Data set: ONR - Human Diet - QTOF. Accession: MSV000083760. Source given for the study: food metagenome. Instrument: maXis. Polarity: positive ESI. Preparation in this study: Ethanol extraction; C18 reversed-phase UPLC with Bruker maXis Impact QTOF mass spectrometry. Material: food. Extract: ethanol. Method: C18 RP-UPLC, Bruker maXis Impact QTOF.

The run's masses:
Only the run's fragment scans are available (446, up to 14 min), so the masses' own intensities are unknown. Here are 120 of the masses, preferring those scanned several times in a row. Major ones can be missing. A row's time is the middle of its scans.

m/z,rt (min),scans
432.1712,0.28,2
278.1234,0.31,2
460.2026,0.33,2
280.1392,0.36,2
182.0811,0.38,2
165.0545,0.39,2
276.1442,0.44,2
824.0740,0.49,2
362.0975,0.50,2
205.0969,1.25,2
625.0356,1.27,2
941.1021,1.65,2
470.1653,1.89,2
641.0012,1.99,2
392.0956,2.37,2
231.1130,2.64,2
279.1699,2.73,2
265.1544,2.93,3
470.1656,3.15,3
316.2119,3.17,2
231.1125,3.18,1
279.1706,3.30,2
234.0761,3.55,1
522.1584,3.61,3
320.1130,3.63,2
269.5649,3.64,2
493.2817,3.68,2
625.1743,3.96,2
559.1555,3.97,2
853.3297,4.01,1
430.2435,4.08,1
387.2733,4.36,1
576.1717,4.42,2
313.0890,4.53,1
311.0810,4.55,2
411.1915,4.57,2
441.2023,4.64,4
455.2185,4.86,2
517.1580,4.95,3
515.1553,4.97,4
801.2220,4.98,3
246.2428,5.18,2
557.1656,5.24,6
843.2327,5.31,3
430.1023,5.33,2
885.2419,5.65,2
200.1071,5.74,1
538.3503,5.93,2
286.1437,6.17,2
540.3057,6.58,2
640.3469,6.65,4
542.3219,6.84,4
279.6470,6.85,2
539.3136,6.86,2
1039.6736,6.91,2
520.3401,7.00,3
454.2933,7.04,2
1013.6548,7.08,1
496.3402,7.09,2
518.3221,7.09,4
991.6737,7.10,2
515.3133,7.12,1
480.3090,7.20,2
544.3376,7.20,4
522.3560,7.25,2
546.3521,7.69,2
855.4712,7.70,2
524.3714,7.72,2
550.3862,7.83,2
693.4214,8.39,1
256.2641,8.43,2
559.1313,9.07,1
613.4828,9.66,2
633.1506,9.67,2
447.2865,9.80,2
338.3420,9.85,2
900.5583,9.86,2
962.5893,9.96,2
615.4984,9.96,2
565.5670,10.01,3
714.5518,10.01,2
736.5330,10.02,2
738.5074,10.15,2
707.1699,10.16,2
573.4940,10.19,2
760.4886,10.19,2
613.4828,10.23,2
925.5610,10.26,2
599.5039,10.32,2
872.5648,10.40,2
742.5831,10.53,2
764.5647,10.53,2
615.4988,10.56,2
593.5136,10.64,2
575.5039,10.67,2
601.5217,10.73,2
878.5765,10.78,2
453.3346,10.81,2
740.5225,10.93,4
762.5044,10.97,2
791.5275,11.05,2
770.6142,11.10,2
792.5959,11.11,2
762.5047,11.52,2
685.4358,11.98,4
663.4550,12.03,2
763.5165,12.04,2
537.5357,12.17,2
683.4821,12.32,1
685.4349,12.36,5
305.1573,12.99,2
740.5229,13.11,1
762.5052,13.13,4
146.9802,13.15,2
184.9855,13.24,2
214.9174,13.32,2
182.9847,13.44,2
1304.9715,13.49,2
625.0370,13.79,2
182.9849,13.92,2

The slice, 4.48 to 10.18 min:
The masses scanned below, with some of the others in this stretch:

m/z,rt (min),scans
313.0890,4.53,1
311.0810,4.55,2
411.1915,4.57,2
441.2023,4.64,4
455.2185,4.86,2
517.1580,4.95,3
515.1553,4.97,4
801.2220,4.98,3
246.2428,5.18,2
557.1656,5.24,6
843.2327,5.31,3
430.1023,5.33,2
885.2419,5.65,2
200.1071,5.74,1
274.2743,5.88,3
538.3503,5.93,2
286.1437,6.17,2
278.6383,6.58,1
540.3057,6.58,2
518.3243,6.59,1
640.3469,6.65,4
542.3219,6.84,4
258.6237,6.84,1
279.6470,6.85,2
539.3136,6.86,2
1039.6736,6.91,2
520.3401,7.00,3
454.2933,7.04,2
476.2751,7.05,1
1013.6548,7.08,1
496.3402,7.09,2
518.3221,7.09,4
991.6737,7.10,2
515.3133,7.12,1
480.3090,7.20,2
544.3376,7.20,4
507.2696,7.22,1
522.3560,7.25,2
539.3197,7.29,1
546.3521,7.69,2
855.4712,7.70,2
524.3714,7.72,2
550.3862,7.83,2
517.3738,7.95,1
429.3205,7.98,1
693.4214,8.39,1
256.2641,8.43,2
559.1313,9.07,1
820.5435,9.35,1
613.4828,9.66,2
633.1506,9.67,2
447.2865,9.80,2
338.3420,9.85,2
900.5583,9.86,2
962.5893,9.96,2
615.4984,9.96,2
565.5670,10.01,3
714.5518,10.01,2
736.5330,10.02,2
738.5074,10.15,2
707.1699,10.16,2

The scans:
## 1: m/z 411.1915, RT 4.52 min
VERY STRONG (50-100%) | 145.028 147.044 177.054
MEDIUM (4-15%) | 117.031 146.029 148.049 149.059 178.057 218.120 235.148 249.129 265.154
Likely COc1cc(C=CC(=O)NCCCCNC(=O)C=Cc2ccc(O)cc2)ccc1O (C23H26N2O5, [M+H]+). Likely class: Cinnamic acids and derivatives.
Fragment ions:
- 145.028: C9H5O2+
- 147.044: C9H7O2+ coumaroyl acylium
- 149.059: C9H9O2+
- 177.054: C10H9O3+ feruloyl acylium
- 235.148: C18H19+
- 265.154: C14H21N2O3+
Chance of each structure for C23H26N2O5 [M+H]+:
- COc1cc(C=CC(=O)NCCCCNC(=O)C=Cc2ccc(O)cc2)ccc1O, p=0.72
- Coumaroyl feruloylputrescine, COc1cc(C=CC(=O)N(CCCCN)C(=O)C=Cc2ccc(O)cc2)ccc1O, p=0.04
- other, p=0.24

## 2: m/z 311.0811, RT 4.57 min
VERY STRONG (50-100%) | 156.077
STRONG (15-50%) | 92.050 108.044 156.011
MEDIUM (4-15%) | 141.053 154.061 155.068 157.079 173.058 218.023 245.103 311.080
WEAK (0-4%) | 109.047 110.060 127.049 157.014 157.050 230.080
Likely Sulfadimethoxine, COc1cc(NS(=O)(=O)c2ccc(N)cc2)nc(OC)n1 (C12H14N4O4S, [M+H]+). Likely class: Benzene and substituted derivatives.
Fragment ions:
- 92.050: C6H6N+ (piece *c1ccc(N)cc1)
- 108.044: C6H6NO+
- 154.061: C6H8N3O2+ (piece *Nc1cc(OC)nc(OC)n1)
- 156.011: C6H6NO2S+ (piece *S(=O)(=O)c1ccc(N)cc1)
- 156.077: C6H10N3O2+ (piece *Nc1cc(OC)nc(OC)n1)
- 218.023: C6H8N3O4S+ (piece *S(=O)(=O)Nc1cc(OC)nc(OC)n1)
- 245.103: C12H13N4O2+ loss of H2O2S
- 311.080: C12H15N4O4S+ (precursor)
Chance of each structure for C12H14N4O4S [M+H]+:
- Sulfadimethoxine, COc1cc(NS(=O)(=O)c2ccc(N)cc2)nc(OC)n1, p=0.79
- sulphamoprine, COc1cc(OC)nc(NS(=O)(=O)c2ccc(N)cc2)n1, p=0.09
- Sulfadoxine, COc1ncnc(NS(=O)(=O)c2ccc(N)cc2)c1OC, p=0.05
- other, p=0.07

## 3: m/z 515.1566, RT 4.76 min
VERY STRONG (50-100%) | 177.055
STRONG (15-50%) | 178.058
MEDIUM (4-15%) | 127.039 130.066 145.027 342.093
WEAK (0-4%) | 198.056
Ion C26H27O11+, likely [M+H]+ of C26H26O11; structure open.
Fragment ions:
- 127.039: C6H7O3+
- 177.055: C10H9O3+

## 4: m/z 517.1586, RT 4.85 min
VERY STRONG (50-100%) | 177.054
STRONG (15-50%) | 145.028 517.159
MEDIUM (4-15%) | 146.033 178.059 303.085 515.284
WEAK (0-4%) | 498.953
Candidate ion formulas, none certain: C26H26N2NaO8+, score 0.12.

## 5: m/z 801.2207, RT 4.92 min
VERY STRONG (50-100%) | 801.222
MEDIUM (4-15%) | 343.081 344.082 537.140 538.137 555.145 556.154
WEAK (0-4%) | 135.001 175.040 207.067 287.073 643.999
Ion C36H42NaO19+, likely [M+Na]+ of C36H42O19; structure open.
Fragment ions:
- 287.073: C10H16NaO8+
- 343.081: C18H15O7+
- 537.140: C28H25O11+
- 555.145: C26H28NaO12+
- 556.154: C26H29NaO12+•
- 801.222: C36H42NaO19+ (precursor)
Chance of each structure for C36H42O19 [M+Na]+:
- Smilaside a, COc1cc(C=CC(=O)OCC2OC(CO)(OC3OC(COC(C)=O)C(OC(C)=O)C(O)C3O)C(OC(=O)C=Cc3ccc(O)c(OC)c3)C2O)ccc1O, p=0.27
- COc1cc(C=CC(=O)OCC2OC(CO)(OC3OC(COC(C)=O)C(O)C(O)C3OC(C)=O)C(OC(=O)C=Cc3ccc(O)c(OC)c3)C2O)ccc1O, p=0.07
- COc1cc(C=CC(=O)OCC2OC(CO)(OC3OC(COC(C)=O)C(O)C(OC(C)=O)C3O)C(OC(=O)C=Cc3ccc(O)c(OC)c3)C2O)ccc1O, p=0.05
- other, p=0.61

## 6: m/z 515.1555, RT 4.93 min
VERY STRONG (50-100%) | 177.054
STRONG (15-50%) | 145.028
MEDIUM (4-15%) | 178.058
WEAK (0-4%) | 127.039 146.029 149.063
Ion formula probably C26H27O11+. Likely class: Cinnamic acids and derivatives.
Fragment ions:
- 145.028: C9H5O2+
- 177.054: C10H9O3+

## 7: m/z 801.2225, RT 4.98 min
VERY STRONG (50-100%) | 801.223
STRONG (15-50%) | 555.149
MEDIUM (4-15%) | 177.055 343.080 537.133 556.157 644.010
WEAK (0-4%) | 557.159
Ion C36H42NaO19+, likely [M+Na]+ of C36H42O19; structure open. Likely class: Carboxylic acids and derivatives.
Fragment ions:
- 177.055: C10H9O3+
- 343.080: C16H16NaO7+
- 556.157: C28H28O12+•
- 801.223: C36H42NaO19+ (precursor)
Chance of each structure for C36H42O19 [M+Na]+:
- COc1cc(C=CC(=O)OCC2OC(CO)(OC3OC(COC(C)=O)C(O)C(O)C3OC(C)=O)C(OC(=O)C=Cc3ccc(O)c(OC)c3)C2O)ccc1O, p=0.19
- Smilaside a, COc1cc(C=CC(=O)OCC2OC(CO)(OC3OC(COC(C)=O)C(OC(C)=O)C(O)C3O)C(OC(=O)C=Cc3ccc(O)c(OC)c3)C2O)ccc1O, p=0.16
- COc1cc(C=CC(=O)OCC2OC(CO)(OC3OC(COC(C)=O)C(O)C(OC(C)=O)C3O)C(OC(=O)C=Cc3ccc(O)c(OC)c3)C2O)ccc1O, p=0.09
- other, p=0.56

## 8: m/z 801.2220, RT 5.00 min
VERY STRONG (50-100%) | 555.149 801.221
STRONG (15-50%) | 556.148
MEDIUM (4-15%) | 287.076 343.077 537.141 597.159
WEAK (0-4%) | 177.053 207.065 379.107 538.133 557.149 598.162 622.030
Ion C36H42NaO19+, likely [M+Na]+ of C36H42O19; structure open. Likely class: Carboxylic acids and derivatives.
Fragment ions:
- 177.053: C8H10NaO3+
- 207.065: C11H11O4+
- 287.076: C12H15O8+
- 537.141: C19H30NaO16+
- 555.149: C28H27O12+
- 801.221: C36H42NaO19+ (precursor)
Chance of each structure for C36H42O19 [M+Na]+:
- COc1cc(C=CC(=O)OCC2OC(CO)(OC3OC(COC(C)=O)C(O)C(O)C3OC(C)=O)C(OC(=O)C=Cc3ccc(O)c(OC)c3)C2O)ccc1O, p=0.19
- Smilaside a, COc1cc(C=CC(=O)OCC2OC(CO)(OC3OC(COC(C)=O)C(OC(C)=O)C(O)C3O)C(OC(=O)C=Cc3ccc(O)c(OC)c3)C2O)ccc1O, p=0.16
- COc1cc(C=CC(=O)OCC2OC(CO)(OC3OC(COC(C)=O)C(O)C(OC(C)=O)C3O)C(OC(=O)C=Cc3ccc(O)c(OC)c3)C2O)ccc1O, p=0.09
- other, p=0.56

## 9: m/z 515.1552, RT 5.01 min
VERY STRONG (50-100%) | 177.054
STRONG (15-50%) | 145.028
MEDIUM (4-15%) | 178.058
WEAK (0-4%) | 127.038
Ion formula probably C26H27O11+. Likely class: Cinnamic acids and derivatives.
Fragment ions:
- 145.028: C9H5O2+
- 177.054: C10H9O3+

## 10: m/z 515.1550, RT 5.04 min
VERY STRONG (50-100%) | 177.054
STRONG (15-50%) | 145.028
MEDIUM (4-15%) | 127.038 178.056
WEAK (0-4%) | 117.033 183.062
Ion formula probably C26H27O11+. Likely class: Cinnamic acids and derivatives.
Fragment ions:
- 145.028: C9H5O2+
- 177.054: C10H9O3+

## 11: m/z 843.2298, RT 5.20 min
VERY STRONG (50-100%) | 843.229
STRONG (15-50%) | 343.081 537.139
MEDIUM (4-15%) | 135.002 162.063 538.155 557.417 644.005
Ion formula probably C38H44NaO20+. A better scan would help confirm this.
Fragment ions:
- 343.081: C18H15O7+
- 537.139: C28H25O11+
- 843.229: C38H44NaO20+ (precursor)

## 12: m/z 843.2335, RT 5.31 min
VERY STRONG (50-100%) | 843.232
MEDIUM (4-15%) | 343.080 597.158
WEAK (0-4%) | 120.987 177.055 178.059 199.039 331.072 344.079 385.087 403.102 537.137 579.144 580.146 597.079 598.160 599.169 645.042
[M+Na]+ of C38H44O20; a weak lead is COc1cc(C=CC(=O)OCC2OC(COC(C)=O)(OC3OC(COC(C)=O)C(O)C(O)C3OC(C)=O)C(OC(=O)C=Cc3ccc(O)c(OC)c3)C2O)ccc1O or something close to it.
Fragment ions:
- 177.055: C10H9O3+
- 199.039: C12H7O3+
- 343.080: C18H15O7+
- 403.102: C20H19O9+
- 537.137: C26H26NaO11+
- 597.158: C28H30NaO13+
- 843.232: C38H44NaO20+ (precursor)
Chance of each structure for C38H44O20 [M+Na]+:
- COc1cc(C=CC(=O)OCC2OC(COC(C)=O)(OC3OC(COC(C)=O)C(O)C(O)C3OC(C)=O)C(OC(=O)C=Cc3ccc(O)c(OC)c3)C2O)ccc1O, p=0.08
- COc1cc(C=CC(=O)OCC2OC(CO)(OC3OC(COC(C)=O)C(O)C(O)C3OC(C)=O)C(OC(=O)C=Cc3ccc(O)c(OC)c3)C2OC(C)=O)ccc1O (in silico), p=0.06
- COc1cc(C=CC(=O)OCC2OC(CO)(OC3OC(COC(C)=O)C(O)C(OC(C)=O)C3O)C(OC(=O)C=Cc3ccc(O)c(OC)c3)C2OC(C)=O)ccc1O (in silico), p=0.03
- other, p=0.83

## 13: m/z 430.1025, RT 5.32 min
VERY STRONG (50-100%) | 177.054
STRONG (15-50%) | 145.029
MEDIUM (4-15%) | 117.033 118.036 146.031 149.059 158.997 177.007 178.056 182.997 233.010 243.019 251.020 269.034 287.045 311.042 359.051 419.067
Not annotated.

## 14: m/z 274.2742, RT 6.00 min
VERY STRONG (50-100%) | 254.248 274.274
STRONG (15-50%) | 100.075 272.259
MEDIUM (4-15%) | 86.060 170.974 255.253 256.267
The ion is C16H36NO2+.

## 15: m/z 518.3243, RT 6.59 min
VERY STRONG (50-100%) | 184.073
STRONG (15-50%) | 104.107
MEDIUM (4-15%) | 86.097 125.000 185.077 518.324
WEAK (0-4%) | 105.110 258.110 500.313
lysophosphatidylcholine; LPC 18:3; C26H48NO7P; [M+H]+.
Fragment ions:
- 86.097: C5H12N+
- 104.107: C5H14NO+
- 125.000: C2H6O4P+
- 184.073: C5H15NO4P+
- 518.324: C26H49NO7P+ (precursor)

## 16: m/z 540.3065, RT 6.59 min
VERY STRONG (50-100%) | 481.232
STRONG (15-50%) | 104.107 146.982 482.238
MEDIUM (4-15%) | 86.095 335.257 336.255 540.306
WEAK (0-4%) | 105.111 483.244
Elutes with scan 15, and the two masses fit one molecule, C26H48NO7P, as [M+H]+ there and [M+Na]+ here. That would make the ion C26H48NNaO7P+.
Fragment ions:
- 104.107: C5H14NO+
- 146.982: C2H5NaO4P+
- 335.257: C21H35O3+
- 481.232: C23H39NaO7P+ loss of C3H9N
- 540.306: C26H48NNaO7P+ (precursor)

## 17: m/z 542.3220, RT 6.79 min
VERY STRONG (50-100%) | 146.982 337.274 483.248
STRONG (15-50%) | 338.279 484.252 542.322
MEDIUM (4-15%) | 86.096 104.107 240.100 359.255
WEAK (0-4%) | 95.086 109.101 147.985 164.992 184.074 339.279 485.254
Ion C26H50NNaO7P+, likely [M+Na]+ of C26H50NO7P; structure open. Likely class: Glycerophospholipids.
Fragment ions:
- 86.096: C5H12N+
- 104.107: C5H14NO+
- 146.982: C2H5NaO4P+
- 337.274: C21H37O3+
- 359.255: C21H36NaO3+
- 483.248: C23H41NaO7P+ loss of C3H9N
- 542.322: C26H50NNaO7P+ (precursor)

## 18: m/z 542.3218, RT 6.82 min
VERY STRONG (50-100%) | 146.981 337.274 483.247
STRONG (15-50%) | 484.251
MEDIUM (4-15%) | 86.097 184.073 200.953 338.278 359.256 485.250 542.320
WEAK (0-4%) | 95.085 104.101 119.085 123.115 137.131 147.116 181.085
Ion C26H50NNaO7P+, likely [M+Na]+ of C26H50NO7P; structure open. Likely class: Glycerophospholipids.
Fragment ions:
- 86.097: C5H12N+
- 146.981: C2H5NaO4P+
- 337.274: C21H37O3+
- 359.256: C21H36NaO3+
- 483.247: C23H41NaO7P+ loss of C3H9N
- 542.320: C26H50NNaO7P+ (precursor)

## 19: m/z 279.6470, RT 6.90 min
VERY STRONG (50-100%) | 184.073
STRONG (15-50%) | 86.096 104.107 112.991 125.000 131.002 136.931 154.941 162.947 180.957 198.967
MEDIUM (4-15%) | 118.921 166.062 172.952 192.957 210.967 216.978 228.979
Unassigned.

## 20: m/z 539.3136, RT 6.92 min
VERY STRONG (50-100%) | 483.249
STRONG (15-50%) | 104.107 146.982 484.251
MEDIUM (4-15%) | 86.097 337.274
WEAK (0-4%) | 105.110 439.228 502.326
Low-mass fragments fit 104.107 C5H14NO+, 86.097 C5H12N+. Commonly read as 104.107 (choline), though other structures fit.

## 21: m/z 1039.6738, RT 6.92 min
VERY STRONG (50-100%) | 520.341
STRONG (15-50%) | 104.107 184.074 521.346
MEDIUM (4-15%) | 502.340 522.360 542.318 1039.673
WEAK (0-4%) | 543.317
Appears at about the same time as scan 17, and together they fit one molecule, C26H50NO7P, as [M+Na]+ there and [2M+H]+ here. So this ion is probably C52H101N2O14P2+.

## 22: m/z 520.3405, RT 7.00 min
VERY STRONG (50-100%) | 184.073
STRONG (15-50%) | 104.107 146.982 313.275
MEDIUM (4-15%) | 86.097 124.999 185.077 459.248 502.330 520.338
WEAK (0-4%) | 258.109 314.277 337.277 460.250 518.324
Tentatively the lipid LPC 18:2 (C26H50NO7P, [M+H]+).
Fragment ions:
- 86.097: C5H12N+
- 104.107: C5H14NO+
- 124.999: C2H6O4P+
- 184.073: C5H15NO4P+
- 502.330: C26H49NO6P+ loss of H2O
- 520.338: C26H51NO7P+ (precursor)

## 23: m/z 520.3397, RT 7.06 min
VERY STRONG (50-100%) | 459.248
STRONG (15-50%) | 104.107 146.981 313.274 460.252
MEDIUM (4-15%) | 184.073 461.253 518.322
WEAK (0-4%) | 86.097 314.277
The ion is C26H51NO7P+. Much of the strong signal is not assigned to this ion.

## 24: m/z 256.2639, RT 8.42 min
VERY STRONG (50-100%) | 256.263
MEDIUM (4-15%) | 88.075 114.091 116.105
Ion C16H34NO+, likely [M+H]+ of C16H33NO; structure open.
Fragment ions:
- 88.075: C4H10NO+
- 114.091: C6H12NO+
- 256.263: C16H34NO+ (precursor)
Chance of each structure for C16H33NO [M+H]+:
- Palmitamide, CCCCCCCCCCCCCCCC(N)=O, p=0.27
- other, p=0.73

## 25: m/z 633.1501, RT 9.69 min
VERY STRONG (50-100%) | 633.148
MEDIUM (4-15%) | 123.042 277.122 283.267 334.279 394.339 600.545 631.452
Reads as siloxane background ion. A better scan would help confirm this.

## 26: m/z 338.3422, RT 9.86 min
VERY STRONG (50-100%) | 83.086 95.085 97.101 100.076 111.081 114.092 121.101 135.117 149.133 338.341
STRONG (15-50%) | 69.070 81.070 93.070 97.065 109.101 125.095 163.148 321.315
Ion C22H44NO+, likely [M+H]+ of C22H43NO; structure open. Likely class: Fatty Acyls.
Fragment ions:
- 69.070: C5H9+
- 81.070: C6H9+
- 83.086: C6H11+
- 93.070: C7H9+
- 95.085: C7H11+
- 97.065: C6H9O+
- 97.101: C7H13+
- 100.076: C5H10NO+
- 109.101: C8H13+
- 111.081: C7H11O+
- 114.092: C6H12NO+
- 121.101: C9H13+
- 125.095: C8H13O+
- 135.117: C10H15+
- 149.133: C11H17+
- 163.148: C12H19+
- 321.315: C22H41O+ loss of NH3
- 338.341: C22H44NO+ (precursor)

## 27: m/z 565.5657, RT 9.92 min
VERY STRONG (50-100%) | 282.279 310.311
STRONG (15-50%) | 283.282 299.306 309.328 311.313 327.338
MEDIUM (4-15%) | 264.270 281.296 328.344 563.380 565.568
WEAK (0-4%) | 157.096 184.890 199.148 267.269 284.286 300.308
[M+H]+ of C36H72N2O2; a weak lead is N-[2-(hexadecanoylamino)ethyl]octadecanamide, CCCCCCCCCCCCCCCCCC(=O)NCCNC(=O)CCCCCCCCCCCCCCC or something close to it. Likely class: Fatty Acyls.
Fragment ions:
- 281.296: C18H37N2+
- 282.279: C18H36NO+
- 299.306: C18H39N2O+
- 310.311: C20H40NO+
- 327.338: C20H43N2O+
- 565.568: C36H73N2O2+ (precursor)
Chance of each structure for C36H72N2O2 [M+H]+:
- N-[2-(hexadecanoylamino)ethyl]octadecanamide, CCCCCCCCCCCCCCCCCC(=O)NCCNC(=O)CCCCCCCCCCCCCCC, p=0.49
- other, p=0.51

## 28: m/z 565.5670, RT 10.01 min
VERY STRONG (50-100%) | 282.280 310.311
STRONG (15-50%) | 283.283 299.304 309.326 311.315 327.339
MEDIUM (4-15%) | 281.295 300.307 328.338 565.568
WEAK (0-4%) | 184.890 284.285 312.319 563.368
[M+H]+ of C36H72N2O2; a weak lead is N-[2-(hexadecanoylamino)ethyl]octadecanamide, CCCCCCCCCCCCCCCCCC(=O)NCCNC(=O)CCCCCCCCCCCCCCC or something close to it. Likely class: Fatty Acyls.
Fragment ions:
- 281.295: C18H37N2+
- 282.280: C18H36NO+
- 309.326: C20H41N2+
- 310.311: C20H40NO+
- 565.568: C36H73N2O2+ (precursor)
Chance of each structure for C36H72N2O2 [M+H]+:
- N-[2-(hexadecanoylamino)ethyl]octadecanamide, CCCCCCCCCCCCCCCCCC(=O)NCCNC(=O)CCCCCCCCCCCCCCC, p=0.49
- other, p=0.51

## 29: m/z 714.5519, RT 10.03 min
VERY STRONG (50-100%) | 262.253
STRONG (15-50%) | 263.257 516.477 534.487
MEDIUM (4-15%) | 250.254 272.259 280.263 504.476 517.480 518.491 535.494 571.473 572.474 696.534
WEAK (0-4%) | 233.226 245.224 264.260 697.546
Tentatively the lipid HexCer 34:2;O3 (C40H75NO9, [M+H]+).
Fragment ions:
- 250.254: C17H32N+
- 262.253: C18H32N+
- 272.259: C16H34NO2+
- 280.263: C18H34NO+
- 504.476: C33H62NO2+
- 516.477: C34H62NO2+
- 534.487: C34H64NO3+
- 571.473: C37H63O4+

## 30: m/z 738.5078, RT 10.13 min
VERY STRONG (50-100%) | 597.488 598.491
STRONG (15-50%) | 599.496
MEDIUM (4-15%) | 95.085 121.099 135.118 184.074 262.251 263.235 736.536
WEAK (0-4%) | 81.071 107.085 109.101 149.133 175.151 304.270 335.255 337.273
The ion is C41H73NO8P+. Likely class: Glycerophospholipids. A better scan would help confirm this.
Fragment ions:
- 95.085: C7H11+
- 597.488: C39H65O4+

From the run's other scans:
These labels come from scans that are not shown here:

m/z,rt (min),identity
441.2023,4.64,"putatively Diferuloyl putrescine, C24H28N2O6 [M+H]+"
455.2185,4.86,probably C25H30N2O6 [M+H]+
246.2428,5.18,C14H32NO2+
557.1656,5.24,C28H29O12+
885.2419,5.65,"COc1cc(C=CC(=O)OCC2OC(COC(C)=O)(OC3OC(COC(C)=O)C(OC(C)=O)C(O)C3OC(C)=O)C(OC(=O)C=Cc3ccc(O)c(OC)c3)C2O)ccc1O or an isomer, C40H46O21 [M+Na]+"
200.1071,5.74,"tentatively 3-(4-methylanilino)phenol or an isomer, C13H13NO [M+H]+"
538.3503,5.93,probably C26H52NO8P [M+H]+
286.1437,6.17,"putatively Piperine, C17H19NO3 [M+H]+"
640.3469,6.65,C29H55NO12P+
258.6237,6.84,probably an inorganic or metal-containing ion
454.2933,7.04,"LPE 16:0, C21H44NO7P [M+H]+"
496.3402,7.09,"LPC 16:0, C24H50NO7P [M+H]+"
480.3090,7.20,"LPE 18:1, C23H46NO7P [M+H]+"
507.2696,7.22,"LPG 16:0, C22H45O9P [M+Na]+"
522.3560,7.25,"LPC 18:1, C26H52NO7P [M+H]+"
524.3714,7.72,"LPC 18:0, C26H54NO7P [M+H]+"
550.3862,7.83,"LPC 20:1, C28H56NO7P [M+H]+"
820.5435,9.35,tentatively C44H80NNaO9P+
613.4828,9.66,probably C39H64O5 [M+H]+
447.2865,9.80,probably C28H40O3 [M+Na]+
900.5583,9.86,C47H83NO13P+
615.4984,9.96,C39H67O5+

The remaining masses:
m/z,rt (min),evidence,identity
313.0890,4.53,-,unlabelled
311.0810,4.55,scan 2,"likely Sulfadimethoxine, C12H14N4O4S [M+H]+, often an added standard"
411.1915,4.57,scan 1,"likely COc1cc(C=CC(=O)NCCCCNC(=O)C=Cc2ccc(O)cc2)ccc1O, C23H26N2O5 [M+H]+"
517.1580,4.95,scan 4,unlabelled
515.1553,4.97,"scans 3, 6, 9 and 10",probably C26H26O11 [M+H]+
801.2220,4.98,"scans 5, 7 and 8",probably C36H42O19 [M+Na]+
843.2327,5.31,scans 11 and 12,"tentatively COc1cc(C=CC(=O)OCC2OC(COC(C)=O)(OC3OC(COC(C)=O)C(O)C(O)C3OC(C)=O)C(OC(=O)C=Cc3ccc(O)c(OC)c3)C2O)ccc1O or an isomer, C38H44O20 [M+Na]+"
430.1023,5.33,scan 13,unlabelled
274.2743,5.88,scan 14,probably C16H36NO2+
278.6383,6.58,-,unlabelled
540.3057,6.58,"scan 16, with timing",probably [M+Na]+ of the molecule that gives 518.3243 (LPC 18:3)
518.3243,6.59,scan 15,"LPC 18:3, C26H48NO7P [M+H]+"
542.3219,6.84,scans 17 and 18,probably C26H50NO7P [M+Na]+
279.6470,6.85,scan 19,unlabelled
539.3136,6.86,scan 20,unlabelled
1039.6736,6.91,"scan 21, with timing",probably [2M+H]+ of the molecule that gives 542.3219 (C26H50NO7P)
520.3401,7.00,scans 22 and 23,"tentatively LPC 18:2, C26H50NO7P [M+H]+"
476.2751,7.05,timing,probably [M+Na]+ of the molecule that gives 454.2933 (LPE 16:0)
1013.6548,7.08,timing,probably [2M+Na]+ of the molecule that gives 496.3402 (LPC 16:0)
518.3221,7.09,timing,probably [M+Na]+ of the molecule that gives 496.3402 (LPC 16:0)
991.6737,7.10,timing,probably [2M+H]+ of the molecule that gives 496.3402 (LPC 16:0)
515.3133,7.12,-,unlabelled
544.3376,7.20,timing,probably [M+Na]+ of the molecule that gives 522.3560 (LPC 18:1)
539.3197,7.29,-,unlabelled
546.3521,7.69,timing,probably [M+Na]+ of the molecule that gives 524.3714 (LPC 18:0)
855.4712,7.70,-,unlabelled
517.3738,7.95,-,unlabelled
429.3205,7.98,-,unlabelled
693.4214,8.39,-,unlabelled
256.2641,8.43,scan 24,probably C16H33NO [M+H]+
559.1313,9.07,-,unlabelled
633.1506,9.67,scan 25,probably a siloxane background ion
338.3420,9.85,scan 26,probably C22H43NO [M+H]+
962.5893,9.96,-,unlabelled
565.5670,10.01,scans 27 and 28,"tentatively N-[2-(hexadecanoylamino)ethyl]octadecanamide or an isomer, C36H72N2O2 [M+H]+, usually a lab contaminant"
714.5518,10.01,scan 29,"tentatively HexCer 34:2;O3, C40H75NO9 [M+H]+"
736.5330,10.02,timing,probably [M+Na]+ of the molecule that gives 714.5518 (tentatively HexCer 34:2;O3)
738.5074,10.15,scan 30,probably C41H73NO8P+
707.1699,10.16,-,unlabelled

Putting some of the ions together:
- At 6.59 min, 2 masses probably come from one molecule, LPC 18:3 (C26H48NO7P): 518.3243 [M+H]+ and 540.3057 [M+Na]+.
- At 6.84 min, 2 masses probably come from one molecule, C26H50NO7P: 542.3219 [M+Na]+ and 1039.6736 [2M+H]+.
- At 7.04 min, 2 masses probably come from one molecule, LPE 16:0 (C21H44NO7P): 454.2933 [M+H]+ and 476.2751 [M+Na]+.
- At 7.09 min, 4 masses probably come from one molecule, LPC 16:0 (C24H50NO7P): 496.3402 [M+H]+, 518.3221 [M+Na]+, 991.6737 [2M+H]+ and 1013.6548 [2M+Na]+.
- At 7.25 min, 2 masses probably come from one molecule, LPC 18:1 (C26H52NO7P): 522.3560 [M+H]+ and 544.3376 [M+Na]+.
- At 7.72 min, 2 masses probably come from one molecule, LPC 18:0 (C26H54NO7P): 524.3714 [M+H]+ and 546.3521 [M+Na]+.
- At 10.01 min, 2 masses probably come from one molecule, tentatively HexCer 34:2;O3 (C40H75NO9): 714.5518 [M+H]+ and 736.5330 [M+Na]+.